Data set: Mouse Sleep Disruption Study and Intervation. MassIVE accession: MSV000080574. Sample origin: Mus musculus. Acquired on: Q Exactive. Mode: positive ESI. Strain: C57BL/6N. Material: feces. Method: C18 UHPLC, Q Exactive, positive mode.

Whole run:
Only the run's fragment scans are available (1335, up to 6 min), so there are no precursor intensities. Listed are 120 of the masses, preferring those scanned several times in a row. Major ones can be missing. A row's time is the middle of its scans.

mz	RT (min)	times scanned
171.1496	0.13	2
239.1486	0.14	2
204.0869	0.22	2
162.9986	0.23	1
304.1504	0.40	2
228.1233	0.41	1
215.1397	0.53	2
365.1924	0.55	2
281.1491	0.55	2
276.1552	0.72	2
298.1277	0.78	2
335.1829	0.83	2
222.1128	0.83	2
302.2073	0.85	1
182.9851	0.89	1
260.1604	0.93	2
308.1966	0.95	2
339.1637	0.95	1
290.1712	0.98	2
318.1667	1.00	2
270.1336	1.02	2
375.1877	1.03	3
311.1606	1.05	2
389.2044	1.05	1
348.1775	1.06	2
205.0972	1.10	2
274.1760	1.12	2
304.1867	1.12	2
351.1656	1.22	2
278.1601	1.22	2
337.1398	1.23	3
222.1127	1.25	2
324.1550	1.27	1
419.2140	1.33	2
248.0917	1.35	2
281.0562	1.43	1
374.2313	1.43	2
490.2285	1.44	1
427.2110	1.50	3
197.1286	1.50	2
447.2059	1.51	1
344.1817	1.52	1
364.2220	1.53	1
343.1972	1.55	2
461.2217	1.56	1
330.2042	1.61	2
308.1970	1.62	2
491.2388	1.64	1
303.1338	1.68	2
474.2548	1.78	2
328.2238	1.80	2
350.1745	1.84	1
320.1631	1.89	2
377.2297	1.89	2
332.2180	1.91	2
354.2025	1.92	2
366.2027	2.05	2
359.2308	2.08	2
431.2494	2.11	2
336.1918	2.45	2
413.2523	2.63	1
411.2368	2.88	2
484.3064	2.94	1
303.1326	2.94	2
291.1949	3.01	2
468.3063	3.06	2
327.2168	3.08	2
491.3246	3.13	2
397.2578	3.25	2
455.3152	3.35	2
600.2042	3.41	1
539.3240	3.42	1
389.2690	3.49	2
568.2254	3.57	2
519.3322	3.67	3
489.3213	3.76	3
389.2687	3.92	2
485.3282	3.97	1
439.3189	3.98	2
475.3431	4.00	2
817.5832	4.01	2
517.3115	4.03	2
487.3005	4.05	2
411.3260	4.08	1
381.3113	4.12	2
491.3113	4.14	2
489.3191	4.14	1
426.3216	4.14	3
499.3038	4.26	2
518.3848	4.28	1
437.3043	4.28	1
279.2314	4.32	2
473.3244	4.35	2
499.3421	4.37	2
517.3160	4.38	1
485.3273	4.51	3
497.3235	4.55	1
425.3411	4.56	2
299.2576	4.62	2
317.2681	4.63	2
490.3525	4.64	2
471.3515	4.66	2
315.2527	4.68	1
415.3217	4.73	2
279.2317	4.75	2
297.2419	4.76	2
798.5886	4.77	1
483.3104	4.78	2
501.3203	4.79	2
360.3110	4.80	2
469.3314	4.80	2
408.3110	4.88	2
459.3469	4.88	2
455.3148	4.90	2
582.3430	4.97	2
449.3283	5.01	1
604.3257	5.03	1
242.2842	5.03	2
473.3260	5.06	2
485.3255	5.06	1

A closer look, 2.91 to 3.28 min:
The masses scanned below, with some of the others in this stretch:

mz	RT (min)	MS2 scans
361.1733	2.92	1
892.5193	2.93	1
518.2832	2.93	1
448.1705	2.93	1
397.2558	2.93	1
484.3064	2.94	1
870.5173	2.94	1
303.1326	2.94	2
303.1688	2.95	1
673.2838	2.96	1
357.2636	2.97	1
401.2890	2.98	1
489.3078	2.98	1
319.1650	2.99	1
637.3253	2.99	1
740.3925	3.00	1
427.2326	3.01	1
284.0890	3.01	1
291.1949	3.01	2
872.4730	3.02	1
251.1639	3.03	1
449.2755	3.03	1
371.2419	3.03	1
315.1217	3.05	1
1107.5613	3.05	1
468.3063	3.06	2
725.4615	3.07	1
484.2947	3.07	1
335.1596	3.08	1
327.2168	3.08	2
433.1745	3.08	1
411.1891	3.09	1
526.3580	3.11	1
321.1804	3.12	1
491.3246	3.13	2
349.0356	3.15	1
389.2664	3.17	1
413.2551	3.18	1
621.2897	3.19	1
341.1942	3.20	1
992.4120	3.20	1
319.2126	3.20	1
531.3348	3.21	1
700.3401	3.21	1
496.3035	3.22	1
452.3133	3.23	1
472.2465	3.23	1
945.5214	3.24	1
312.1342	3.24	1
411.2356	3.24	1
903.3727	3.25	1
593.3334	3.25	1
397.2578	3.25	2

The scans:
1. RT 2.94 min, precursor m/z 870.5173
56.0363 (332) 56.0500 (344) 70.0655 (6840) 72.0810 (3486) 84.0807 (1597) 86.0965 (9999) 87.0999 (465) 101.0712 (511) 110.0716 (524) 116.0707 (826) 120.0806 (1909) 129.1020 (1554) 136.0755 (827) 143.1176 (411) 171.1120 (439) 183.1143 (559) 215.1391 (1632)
Low-mass fragments fit 116.0707 C5H10NO2+, 101.0712 C4H9N2O+, 86.0965 C5H12N+, 84.0807 C5H10N+, 72.0810 C4H10N+, 70.0655 C4H8N+. Commonly read as 86.0965 (leucine or isoleucine immonium), 84.0807 (lysine or pipecolate immonium), 70.0655 (proline immonium), though other structures fit.

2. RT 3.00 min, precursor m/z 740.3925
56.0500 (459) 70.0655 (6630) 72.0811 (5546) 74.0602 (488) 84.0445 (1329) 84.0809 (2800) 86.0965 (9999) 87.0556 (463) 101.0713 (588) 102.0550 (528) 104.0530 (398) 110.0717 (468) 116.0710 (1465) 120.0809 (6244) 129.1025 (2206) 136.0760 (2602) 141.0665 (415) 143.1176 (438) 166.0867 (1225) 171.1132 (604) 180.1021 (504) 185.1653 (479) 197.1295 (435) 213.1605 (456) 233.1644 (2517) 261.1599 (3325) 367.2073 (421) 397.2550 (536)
Low-mass fragments fit 116.0710 C5H10NO2+, 102.0550 C4H8NO2+, 101.0713 C4H9N2O+, 86.0965 C5H12N+, 84.0809 C5H10N+, 84.0445 C4H6NO+, 72.0811 C4H10N+, 70.0655 C4H8N+. Commonly read as 86.0965 (leucine or isoleucine immonium), 84.0809 (lysine or pipecolate immonium), 70.0655 (proline immonium), though other structures fit.

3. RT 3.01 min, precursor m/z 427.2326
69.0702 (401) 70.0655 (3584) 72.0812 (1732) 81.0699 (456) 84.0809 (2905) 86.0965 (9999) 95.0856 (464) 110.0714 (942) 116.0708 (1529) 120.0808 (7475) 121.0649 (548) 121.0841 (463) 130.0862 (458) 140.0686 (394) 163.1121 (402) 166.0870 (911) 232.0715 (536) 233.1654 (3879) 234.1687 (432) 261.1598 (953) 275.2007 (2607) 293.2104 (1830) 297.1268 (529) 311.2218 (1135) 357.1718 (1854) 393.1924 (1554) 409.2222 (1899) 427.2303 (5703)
Candidate ion formulas, none certain: C23H31N4O4+ 0.15. Neutral losses: H2O to 409.2222. Low-mass fragments fit 116.0708 C5H10NO2+, 86.0965 C5H12N+, 84.0809 C5H10N+, 72.0812 C4H10N+, 70.0655 C4H8N+. Commonly read as 86.0965 (leucine or isoleucine immonium), 84.0809 (lysine or pipecolate immonium), 70.0655 (proline immonium), though other structures fit.

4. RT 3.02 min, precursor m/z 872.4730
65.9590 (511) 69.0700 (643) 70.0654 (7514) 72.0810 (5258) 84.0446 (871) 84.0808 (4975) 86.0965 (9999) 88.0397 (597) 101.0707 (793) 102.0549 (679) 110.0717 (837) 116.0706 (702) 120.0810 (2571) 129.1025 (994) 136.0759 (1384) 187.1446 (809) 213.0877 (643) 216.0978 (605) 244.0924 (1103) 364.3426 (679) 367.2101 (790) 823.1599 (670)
Low-mass fragments fit 116.0706 C5H10NO2+, 102.0549 C4H8NO2+, 101.0707 C4H9N2O+, 88.0397 C3H6NO2+, 86.0965 C5H12N+, 84.0808 C5H10N+, 84.0446 C4H6NO+, 72.0810 C4H10N+, 70.0654 C4H8N+, 69.0700 C5H9+. Commonly read as 86.0965 (leucine or isoleucine immonium), 84.0808 (lysine or pipecolate immonium), 70.0654 (proline immonium), though other structures fit.

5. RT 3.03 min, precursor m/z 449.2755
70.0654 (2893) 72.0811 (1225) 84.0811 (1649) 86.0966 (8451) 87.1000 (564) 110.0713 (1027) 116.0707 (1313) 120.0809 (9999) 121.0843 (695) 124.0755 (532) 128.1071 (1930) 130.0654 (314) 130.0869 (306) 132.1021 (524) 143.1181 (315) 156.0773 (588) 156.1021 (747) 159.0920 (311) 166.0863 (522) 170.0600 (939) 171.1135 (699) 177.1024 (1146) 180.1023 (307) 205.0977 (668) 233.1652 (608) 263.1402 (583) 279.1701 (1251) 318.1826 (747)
C23H37N4O5+; most likely C23H36N4O5 as [M+H]+. No structure assigned. (p = 0.74).
Assigned peaks: 318.1826 C17H24N3O3+; 279.1701 C15H23N2O3+; 263.1402 C14H19N2O3+; 233.1652 C14H21N2O+; 205.0977 C11H13N2O2+; 177.1024 C10H13N2O+; 171.1135 C8H15N2O2+; 170.0600 C11H8NO+; 166.0863 C9H12NO2+; 156.1021 C8H14NO2+; 156.0773 C6H10N3O2+; 132.1021 C6H14NO2+; 128.1071 C7H14NO+; 124.0755 C7H10NO+; 116.0707 C5H10NO2+; 110.0713 C5H8N3+; 86.0966 C5H12N+; 84.0811 C5H10N+; 72.0811 C4H10N+; 70.0654 C4H8N+

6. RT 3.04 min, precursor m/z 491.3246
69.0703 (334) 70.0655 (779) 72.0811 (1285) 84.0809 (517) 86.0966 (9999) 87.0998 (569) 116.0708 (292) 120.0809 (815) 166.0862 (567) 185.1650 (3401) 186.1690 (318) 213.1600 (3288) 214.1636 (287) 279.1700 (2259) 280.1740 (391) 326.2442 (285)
Tentatively CC(C)CC(N)C(=O)NC(CC(C)C)C(=O)NC(C(=O)NC(Cc1ccccc1)C(=O)O)C(C)C or a related isomer (C26H42N4O5, [M+H]+). (p = 0.53). Class: Polypeptides.
Assigned peaks: 279.1700 C15H23N2O3+; 213.1600 C11H21N2O2+; 185.1650 C10H21N2O+; 166.0862 C9H12NO2+; 86.0966 C5H12N+; 84.0809 C5H10N+; 72.0811 C4H10N+; 70.0655 C4H8N+

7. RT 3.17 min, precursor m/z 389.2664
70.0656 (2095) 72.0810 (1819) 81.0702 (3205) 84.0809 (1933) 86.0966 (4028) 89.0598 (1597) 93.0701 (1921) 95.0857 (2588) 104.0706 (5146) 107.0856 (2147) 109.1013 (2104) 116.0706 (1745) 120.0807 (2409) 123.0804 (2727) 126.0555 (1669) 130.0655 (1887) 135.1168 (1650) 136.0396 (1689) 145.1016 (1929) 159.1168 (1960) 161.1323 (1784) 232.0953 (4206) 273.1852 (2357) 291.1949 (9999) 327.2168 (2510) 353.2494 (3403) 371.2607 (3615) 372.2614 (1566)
Low-mass fragments fit 161.1323 C12H17+, 159.1168 C12H15+, 145.1016 C11H13+, 135.1168 C10H15+, 130.0655 C9H8N+, 126.0555 C6H8NO2+, 116.0706 C5H10NO2+, 109.1013 C8H13+, 107.0856 C8H11+, 104.0706 C4H10NO2+, 95.0857 C7H11+, 93.0701 C7H9+, 89.0598 C4H9O2+, 86.0966 C5H12N+, 84.0809 C5H10N+, 81.0702 C6H9+, 72.0810 C4H10N+, 70.0656 C4H8N+. Commonly read as 130.0655 (indole methylene), 89.0598 (polyethylene glycol unit), 86.0966 (leucine or isoleucine immonium), though other structures fit.

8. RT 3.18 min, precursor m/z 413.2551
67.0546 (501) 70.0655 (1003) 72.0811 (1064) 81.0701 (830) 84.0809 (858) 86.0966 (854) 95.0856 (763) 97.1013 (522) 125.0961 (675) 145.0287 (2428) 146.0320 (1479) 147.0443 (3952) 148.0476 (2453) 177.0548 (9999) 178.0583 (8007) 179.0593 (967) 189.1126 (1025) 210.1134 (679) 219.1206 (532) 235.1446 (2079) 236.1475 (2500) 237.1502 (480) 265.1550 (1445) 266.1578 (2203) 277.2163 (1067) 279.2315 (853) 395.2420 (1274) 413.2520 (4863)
Low-mass fragments fit 97.1013 C7H13+, 95.0856 C7H11+, 86.0966 C5H12N+, 84.0809 C5H10N+, 81.0701 C6H9+, 72.0811 C4H10N+, 70.0655 C4H8N+, 67.0546 C5H7+.

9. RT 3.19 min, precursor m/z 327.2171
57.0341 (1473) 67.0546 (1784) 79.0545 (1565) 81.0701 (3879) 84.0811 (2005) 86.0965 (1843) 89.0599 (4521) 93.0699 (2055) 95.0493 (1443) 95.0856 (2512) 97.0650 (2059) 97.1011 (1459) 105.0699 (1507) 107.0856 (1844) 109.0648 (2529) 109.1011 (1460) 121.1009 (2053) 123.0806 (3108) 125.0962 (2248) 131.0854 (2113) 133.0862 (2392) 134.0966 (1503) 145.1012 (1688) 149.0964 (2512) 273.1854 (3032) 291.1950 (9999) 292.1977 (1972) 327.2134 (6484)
Neutral losses: 2 H2O to 291.1950, 3 H2O to 273.1854. Low-mass fragments fit 134.0966 C9H12N+, 121.1009 C9H13+, 109.1011 C8H13+, 107.0856 C8H11+, 105.0699 C8H9+, 97.1011 C7H13+, 95.0856 C7H11+, 93.0699 C7H9+, 89.0599 C4H9O2+, 86.0965 C5H12N+, 84.0811 C5H10N+, 81.0701 C6H9+, 79.0545 C6H7+, 67.0546 C5H7+, 57.0341 C3H5O+. Commonly read as 89.0599 (polyethylene glycol unit), 86.0965 (leucine or isoleucine immonium), 84.0811 (lysine or pipecolate immonium), though other structures fit.

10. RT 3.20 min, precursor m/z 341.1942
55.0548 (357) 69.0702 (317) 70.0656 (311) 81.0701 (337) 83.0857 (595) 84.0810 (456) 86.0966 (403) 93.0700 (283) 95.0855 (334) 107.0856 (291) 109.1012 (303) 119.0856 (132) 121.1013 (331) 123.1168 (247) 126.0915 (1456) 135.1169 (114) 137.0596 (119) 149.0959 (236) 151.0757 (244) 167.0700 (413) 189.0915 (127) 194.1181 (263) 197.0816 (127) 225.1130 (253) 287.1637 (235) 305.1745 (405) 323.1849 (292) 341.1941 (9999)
Neutral losses: H2O to 323.1849, 2 H2O to 305.1745, 3 H2O to 287.1637. Low-mass fragments fit 135.1169 C10H15+, 123.1168 C9H15+, 121.1013 C9H13+, 119.0856 C9H11+, 109.1012 C8H13+, 107.0856 C8H11+, 95.0855 C7H11+, 93.0700 C7H9+, 86.0966 C5H12N+, 84.0810 C5H10N+, 83.0857 C6H11+, 81.0701 C6H9+, 70.0656 C4H8N+, 69.0702 C5H9+, 55.0548 C4H7+. Commonly read as 86.0966 (leucine or isoleucine immonium), 84.0810 (lysine or pipecolate immonium), 70.0656 (proline immonium), though other structures fit.

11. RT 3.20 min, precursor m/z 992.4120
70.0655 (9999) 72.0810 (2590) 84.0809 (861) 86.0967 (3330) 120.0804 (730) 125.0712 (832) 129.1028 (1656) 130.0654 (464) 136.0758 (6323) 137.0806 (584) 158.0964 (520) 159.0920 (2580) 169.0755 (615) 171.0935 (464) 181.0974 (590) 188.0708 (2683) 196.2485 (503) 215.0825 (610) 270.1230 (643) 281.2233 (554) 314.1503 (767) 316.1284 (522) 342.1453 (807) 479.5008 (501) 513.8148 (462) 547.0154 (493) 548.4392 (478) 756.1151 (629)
[M+H]+ of C50H57N9O13; probably Legumenin, CC(C)C1NC(=O)C2NC(=O)C(Cc3ccc(O)cc3)NC(=O)C3CCCN3C(=O)C3CC(Oc4ccc(cc4)CC(NC1=O)C(=O)NC(C(C)O)C(=O)NC(C(=O)O)Cc1cn2c2ccccc12)C(=O)N3 or a near isomer. (p = 0.89).
Possible structures for C50H57N9O13 [M+H]+ (probability): Legumenin, CC(C)C1NC(=O)C2NC(=O)C(Cc3ccc(O)cc3)NC(=O)C3CCCN3C(=O)C3CC(Oc4ccc(cc4)CC(NC1=O)C(=O)NC(C(C)O)C(=O)NC(C(=O)O)Cc1cn2c2ccccc12)C(=O)N3: 38%; not listed: 62%
Assigned peaks: 314.1503 C17H20N3O3+; 281.2233 C16H29N2O2+; 215.0825 C12H11N2O2+; 188.0708 C11H10NO2+; 181.0974 C9H13N2O2+; 169.0755 C11H9N2+; 159.0920 C10H11N2+; 158.0964 C11H12N+; 136.0758 C8H10NO+; 130.0654 C9H8N+; 125.0712 C6H9N2O+; 86.0967 C5H12N+; 84.0809 C5H10N+; 72.0810 C4H10N+; 70.0655 C4H8N+

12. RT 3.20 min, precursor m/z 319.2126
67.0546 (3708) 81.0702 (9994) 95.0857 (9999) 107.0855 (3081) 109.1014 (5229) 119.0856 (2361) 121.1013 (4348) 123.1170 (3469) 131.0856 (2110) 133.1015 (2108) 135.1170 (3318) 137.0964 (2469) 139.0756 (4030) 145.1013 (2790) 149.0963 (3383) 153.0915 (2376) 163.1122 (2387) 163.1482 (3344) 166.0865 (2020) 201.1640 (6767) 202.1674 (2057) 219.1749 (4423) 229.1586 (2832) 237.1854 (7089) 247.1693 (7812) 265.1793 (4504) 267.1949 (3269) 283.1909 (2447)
Neutral losses: 2 H2O to 283.1909. Low-mass fragments fit 163.1482 C12H19+, 145.1013 C11H13+, 135.1170 C10H15+, 131.0856 C10H11+, 123.1170 C9H15+, 121.1013 C9H13+, 119.0856 C9H11+, 109.1014 C8H13+, 107.0855 C8H11+, 95.0857 C7H11+, 81.0702 C6H9+, 67.0546 C5H7+.

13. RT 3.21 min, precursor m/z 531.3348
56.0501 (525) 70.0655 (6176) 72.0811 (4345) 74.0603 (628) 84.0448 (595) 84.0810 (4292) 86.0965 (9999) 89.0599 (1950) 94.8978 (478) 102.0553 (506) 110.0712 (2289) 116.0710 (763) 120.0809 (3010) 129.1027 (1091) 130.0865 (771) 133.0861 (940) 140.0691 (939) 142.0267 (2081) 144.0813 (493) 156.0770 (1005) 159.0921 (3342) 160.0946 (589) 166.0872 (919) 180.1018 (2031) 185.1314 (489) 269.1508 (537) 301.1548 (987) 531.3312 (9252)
Low-mass fragments fit 159.0921 C10H11N2+, 116.0710 C5H10NO2+, 102.0553 C4H8NO2+, 89.0599 C4H9O2+, 86.0965 C5H12N+, 84.0810 C5H10N+, 84.0448 C4H6NO+, 74.0603 C3H8NO+, 72.0811 C4H10N+, 70.0655 C4H8N+, 56.0501 C3H6N+. Commonly read as 159.0921 (tryptophan immonium), 89.0599 (polyethylene glycol unit), 86.0965 (leucine or isoleucine immonium), though other structures fit.

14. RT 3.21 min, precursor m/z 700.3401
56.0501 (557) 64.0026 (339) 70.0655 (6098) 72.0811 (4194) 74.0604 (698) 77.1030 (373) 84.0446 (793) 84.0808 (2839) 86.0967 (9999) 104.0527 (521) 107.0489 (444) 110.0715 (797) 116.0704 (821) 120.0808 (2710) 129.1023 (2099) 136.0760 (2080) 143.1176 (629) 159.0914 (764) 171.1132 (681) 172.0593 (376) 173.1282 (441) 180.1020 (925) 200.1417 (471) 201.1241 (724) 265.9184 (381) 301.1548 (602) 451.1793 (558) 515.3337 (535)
Low-mass fragments fit 159.0914 C10H11N2+, 116.0704 C5H10NO2+, 86.0967 C5H12N+, 84.0808 C5H10N+, 84.0446 C4H6NO+, 74.0604 C3H8NO+, 72.0811 C4H10N+, 70.0655 C4H8N+, 56.0501 C3H6N+. Commonly read as 86.0967 (leucine or isoleucine immonium), 84.0808 (lysine or pipecolate immonium), 70.0655 (proline immonium), though other structures fit.

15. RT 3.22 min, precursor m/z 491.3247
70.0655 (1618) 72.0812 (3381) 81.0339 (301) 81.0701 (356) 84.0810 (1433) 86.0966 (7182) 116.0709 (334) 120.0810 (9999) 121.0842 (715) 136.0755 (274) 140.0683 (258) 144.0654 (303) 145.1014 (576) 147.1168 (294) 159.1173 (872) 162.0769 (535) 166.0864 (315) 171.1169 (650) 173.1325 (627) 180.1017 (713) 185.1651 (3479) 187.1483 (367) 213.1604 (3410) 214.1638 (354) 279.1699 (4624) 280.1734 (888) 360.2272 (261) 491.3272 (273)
Tentatively CC(C)CC(N)C(=O)NC(CC(C)C)C(=O)NC(C(=O)NC(Cc1ccccc1)C(=O)O)C(C)C or a related isomer (C26H42N4O5, [M+H]+). (p = 0.53). Class: Polypeptides.
Assigned peaks: 491.3272 C26H43N4O5+ precursor; 279.1699 C15H23N2O3+; 213.1604 C11H21N2O2+; 185.1651 C10H21N2O+; 180.1017 C10H14NO2+; 173.1325 C13H17+; 171.1169 C13H15+; 162.0769 C6H12NO4+; 159.1173 C12H15+; 145.1014 C11H13+; 86.0966 C5H12N+; 84.0810 C5H10N+; 72.0812 C4H10N+; 70.0655 C4H8N+

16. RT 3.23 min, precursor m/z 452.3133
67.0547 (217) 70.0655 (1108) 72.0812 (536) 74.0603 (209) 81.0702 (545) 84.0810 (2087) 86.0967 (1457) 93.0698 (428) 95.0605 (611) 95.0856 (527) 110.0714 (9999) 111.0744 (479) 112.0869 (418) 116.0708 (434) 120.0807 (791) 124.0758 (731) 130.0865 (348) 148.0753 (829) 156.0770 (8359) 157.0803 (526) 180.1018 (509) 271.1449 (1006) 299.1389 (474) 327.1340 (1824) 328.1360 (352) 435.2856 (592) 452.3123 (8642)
C24H42N3O5+; most likely C24H41N3O5 as [M+H]+. No structure assigned. (p = 0.77).
Possible structures for C24H41N3O5 [M+H]+ (probability): O=C(O)CCCCCCCCCCCCCCCCC(=O)NC(Cc1cnc[nH]1)C(=O)O (in silico): 7%; O=C(CCCCCCCC1OC1CCCCCCCCO)NC(Cc1cnc[nH]1)C(=O)O (in silico): 5%; not listed: 88%
Assigned peaks: 452.3123 C24H42N3O5+ precursor; 435.2856 C24H39N2O5+ (loss of NH3); 180.1018 C10H14NO2+; 156.0770 C6H10N3O2+; 148.0753 C9H10NO+; 124.0758 C7H10NO+; 116.0708 C5H10NO2+; 112.0869 C5H10N3+; 110.0714 C5H8N3+; 95.0856 C7H11+; 95.0605 C5H7N2+; 93.0698 C7H9+; 86.0967 C5H12N+; 84.0810 C5H10N+; 81.0702 C6H9+; 72.0812 C4H10N+; 70.0655 C4H8N+

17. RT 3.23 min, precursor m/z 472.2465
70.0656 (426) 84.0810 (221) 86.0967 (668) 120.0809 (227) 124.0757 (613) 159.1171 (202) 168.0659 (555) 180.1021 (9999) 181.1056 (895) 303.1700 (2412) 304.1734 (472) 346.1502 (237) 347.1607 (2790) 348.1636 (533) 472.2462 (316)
Tentative composition C25H34N3O6+. The call may need more than this one scan. (p = 0.62).
Possible structures for C25H33N3O6 [M+H]+ (probability): O=C(C=Cc1ccc(O)c(O)c1)NCCCCNCCCNC(=O)CCc1ccc(O)c(O)c1: 10%; NCCCCN(CCCNC(=O)CCc1ccc(O)c(O)c1)C(=O)C=Cc1ccc(O)c(O)c1 (in silico): 3%; not listed: 87%
Assigned peaks: 472.2462 C25H34N3O6+ precursor; 347.1607 C18H23N2O5+; 303.1700 C17H23N2O3+; 180.1021 C10H14NO2+; 168.0659 C8H10NO3+; 124.0757 C7H10NO+; 86.0967 C5H12N+; 70.0656 C4H8N+

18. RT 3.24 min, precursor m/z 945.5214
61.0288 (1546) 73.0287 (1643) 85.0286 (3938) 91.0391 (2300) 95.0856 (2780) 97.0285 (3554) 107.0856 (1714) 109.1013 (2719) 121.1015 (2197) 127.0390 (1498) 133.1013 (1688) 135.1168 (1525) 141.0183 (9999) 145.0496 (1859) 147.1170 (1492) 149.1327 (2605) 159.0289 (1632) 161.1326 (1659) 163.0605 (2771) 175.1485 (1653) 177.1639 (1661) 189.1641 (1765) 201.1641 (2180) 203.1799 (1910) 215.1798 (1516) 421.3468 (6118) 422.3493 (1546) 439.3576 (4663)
Low-mass fragments fit 161.1326 C12H17+, 149.1327 C11H17+, 147.1170 C11H15+, 135.1168 C10H15+, 133.1013 C10H13+, 121.1015 C9H13+, 109.1013 C8H13+, 107.0856 C8H11+, 95.0856 C7H11+, 91.0391 C3H7O3+, 85.0286 C4H5O2+, 73.0287 C3H5O2+, 61.0288 C2H5O2+.

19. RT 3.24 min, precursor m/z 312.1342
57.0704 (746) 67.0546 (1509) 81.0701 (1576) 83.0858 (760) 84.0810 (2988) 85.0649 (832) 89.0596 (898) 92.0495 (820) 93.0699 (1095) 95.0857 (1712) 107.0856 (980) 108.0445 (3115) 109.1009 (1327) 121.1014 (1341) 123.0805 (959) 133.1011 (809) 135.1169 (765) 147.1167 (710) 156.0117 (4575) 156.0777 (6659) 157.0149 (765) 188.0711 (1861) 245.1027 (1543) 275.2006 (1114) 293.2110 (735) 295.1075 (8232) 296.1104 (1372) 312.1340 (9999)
C17H18N3O3+; most likely C17H17N3O3 as [M+H]+. No structure assigned. A better scan would help confirm this. (p = 0.79).
Assigned peaks: 312.1340 C17H18N3O3+ precursor; 295.1075 C17H15N2O3+ (loss of NH3); 188.0711 C11H10NO2+; 156.0777 C6H10N3O2+; 147.1167 C11H15+; 133.1011 C10H13+; 123.0805 C8H11O+; 121.1014 C9H13+; 109.1009 C8H13+; 108.0445 C6H6NO+; 107.0856 C8H11+; 95.0857 C7H11+; 93.0699 C7H9+; 92.0495 C6H6N+; 85.0649 C5H9O+; 84.0810 C5H10N+; 83.0858 C6H11+; 81.0701 C6H9+; 67.0546 C5H7+; 57.0704 C4H9+

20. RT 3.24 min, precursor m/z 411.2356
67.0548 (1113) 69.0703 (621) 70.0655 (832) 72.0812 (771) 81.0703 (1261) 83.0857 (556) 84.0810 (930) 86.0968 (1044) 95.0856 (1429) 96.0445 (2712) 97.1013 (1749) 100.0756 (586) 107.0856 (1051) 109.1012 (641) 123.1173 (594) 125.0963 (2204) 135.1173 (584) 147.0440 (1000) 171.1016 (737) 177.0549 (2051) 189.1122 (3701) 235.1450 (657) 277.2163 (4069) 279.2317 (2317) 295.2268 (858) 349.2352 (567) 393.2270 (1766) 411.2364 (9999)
Neutral losses: H2O to 393.2270. Low-mass fragments fit 135.1173 C10H15+, 123.1173 C9H15+, 109.1012 C8H13+, 107.0856 C8H11+, 97.1013 C7H13+, 95.0856 C7H11+, 86.0968 C5H12N+, 84.0810 C5H10N+, 83.0857 C6H11+, 81.0703 C6H9+, 72.0812 C4H10N+, 70.0655 C4H8N+, 69.0703 C5H9+, 67.0548 C5H7+. Commonly read as 86.0968 (leucine or isoleucine immonium), 84.0810 (lysine or pipecolate immonium), 70.0655 (proline immonium), though other structures fit.

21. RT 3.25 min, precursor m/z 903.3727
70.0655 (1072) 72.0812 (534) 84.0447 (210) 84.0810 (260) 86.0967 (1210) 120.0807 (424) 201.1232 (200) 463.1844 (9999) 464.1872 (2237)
Tentatively Diferuloyl putrescine, COc1cc(C=CC(=O)NCCCCNC(=O)C=Cc2ccc(O)c(OC)c2)ccc1O or a related isomer (C24H28N2O6, [2M+Na]+). This ion alone may not settle the call. (p = 0.55).
Assigned peaks: 86.0967 C5H12N+; 72.0812 C4H10N+; 70.0655 C4H8N+

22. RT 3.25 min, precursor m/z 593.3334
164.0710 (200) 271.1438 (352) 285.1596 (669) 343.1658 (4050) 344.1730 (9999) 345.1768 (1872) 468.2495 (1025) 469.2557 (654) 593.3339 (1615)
C33H45N4O6+; most likely C33H44N4O6 as [M+H]+. No structure assigned. (p = 0.74).
Possible structures for C33H44N4O6 [M+H]+ (probability): CCC1=C(C)C(Cc2[nH]c(C=C3N=C(CC4NC(=O)C(C)C4CC)C(C)=C3CCC(=O)O)c(CCC(=O)O)c2C)NC1=O (in silico): 16%; not listed: 84%
Assigned peaks: 593.3339 C33H45N4O6+ precursor; 468.2495 C26H34N3O5+; 344.1730 C19H24N2O4+•; 343.1658 C19H23N2O4+; 285.1596 C17H21N2O2+

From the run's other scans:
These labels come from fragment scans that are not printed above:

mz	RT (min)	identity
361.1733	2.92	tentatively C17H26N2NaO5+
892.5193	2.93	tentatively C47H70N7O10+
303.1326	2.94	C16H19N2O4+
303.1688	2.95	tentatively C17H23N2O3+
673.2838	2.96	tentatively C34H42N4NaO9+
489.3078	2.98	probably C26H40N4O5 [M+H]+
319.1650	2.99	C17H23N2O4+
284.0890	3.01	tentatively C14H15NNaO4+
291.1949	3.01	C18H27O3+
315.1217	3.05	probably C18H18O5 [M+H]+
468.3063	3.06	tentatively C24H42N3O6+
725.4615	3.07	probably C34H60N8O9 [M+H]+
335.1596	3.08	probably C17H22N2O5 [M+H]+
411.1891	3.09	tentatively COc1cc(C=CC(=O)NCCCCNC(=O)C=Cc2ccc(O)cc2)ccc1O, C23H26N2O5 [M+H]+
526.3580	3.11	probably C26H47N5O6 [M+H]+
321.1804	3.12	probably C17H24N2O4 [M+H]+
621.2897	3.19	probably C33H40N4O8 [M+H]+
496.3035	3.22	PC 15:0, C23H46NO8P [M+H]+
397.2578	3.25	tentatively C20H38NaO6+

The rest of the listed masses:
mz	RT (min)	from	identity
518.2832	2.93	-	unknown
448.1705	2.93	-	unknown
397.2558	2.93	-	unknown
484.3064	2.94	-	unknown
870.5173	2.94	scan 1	unknown
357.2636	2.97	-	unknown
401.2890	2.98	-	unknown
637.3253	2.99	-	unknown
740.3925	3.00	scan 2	unknown
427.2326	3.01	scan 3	unknown
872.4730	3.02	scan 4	unknown
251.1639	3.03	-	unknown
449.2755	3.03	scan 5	probably C23H36N4O5 [M+H]+
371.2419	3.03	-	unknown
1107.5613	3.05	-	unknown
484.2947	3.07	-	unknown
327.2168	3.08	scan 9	unknown
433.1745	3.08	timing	probably [M+Na]+ of the molecule that gives 411.1891 (C23H26N2O5)
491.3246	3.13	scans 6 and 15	tentatively CC(C)CC(N)C(=O)NC(CC(C)C)C(=O)NC(C(=O)NC(Cc1ccccc1)C(=O)O)C(C)C or an isomer, C26H42N4O5 [M+H]+
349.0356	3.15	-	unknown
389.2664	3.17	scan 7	unknown
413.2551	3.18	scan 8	unknown
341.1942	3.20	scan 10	unknown
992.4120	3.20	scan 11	likely Legumenin or an isomer, C50H57N9O13 [M+H]+
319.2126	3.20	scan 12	unknown
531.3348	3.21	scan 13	unknown
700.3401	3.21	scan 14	unknown
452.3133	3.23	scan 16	probably C24H41N3O5 [M+H]+
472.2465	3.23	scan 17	tentatively C25H34N3O6+
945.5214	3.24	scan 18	unknown
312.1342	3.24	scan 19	probably C17H17N3O3 [M+H]+
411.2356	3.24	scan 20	unknown
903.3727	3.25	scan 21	tentatively Diferuloyl putrescine or an isomer, C24H28N2O6 [2M+Na]+
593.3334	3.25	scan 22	probably C33H44N4O6 [M+H]+

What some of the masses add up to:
- At 3.09 min, 2 masses probably come from one molecule, tentatively COc1cc(C=CC(=O)NCCCCNC(=O)C=Cc2ccc(O)cc2)ccc1O (C23H26N2O5): 411.1891 [M+H]+ and 433.1745 [M+Na]+.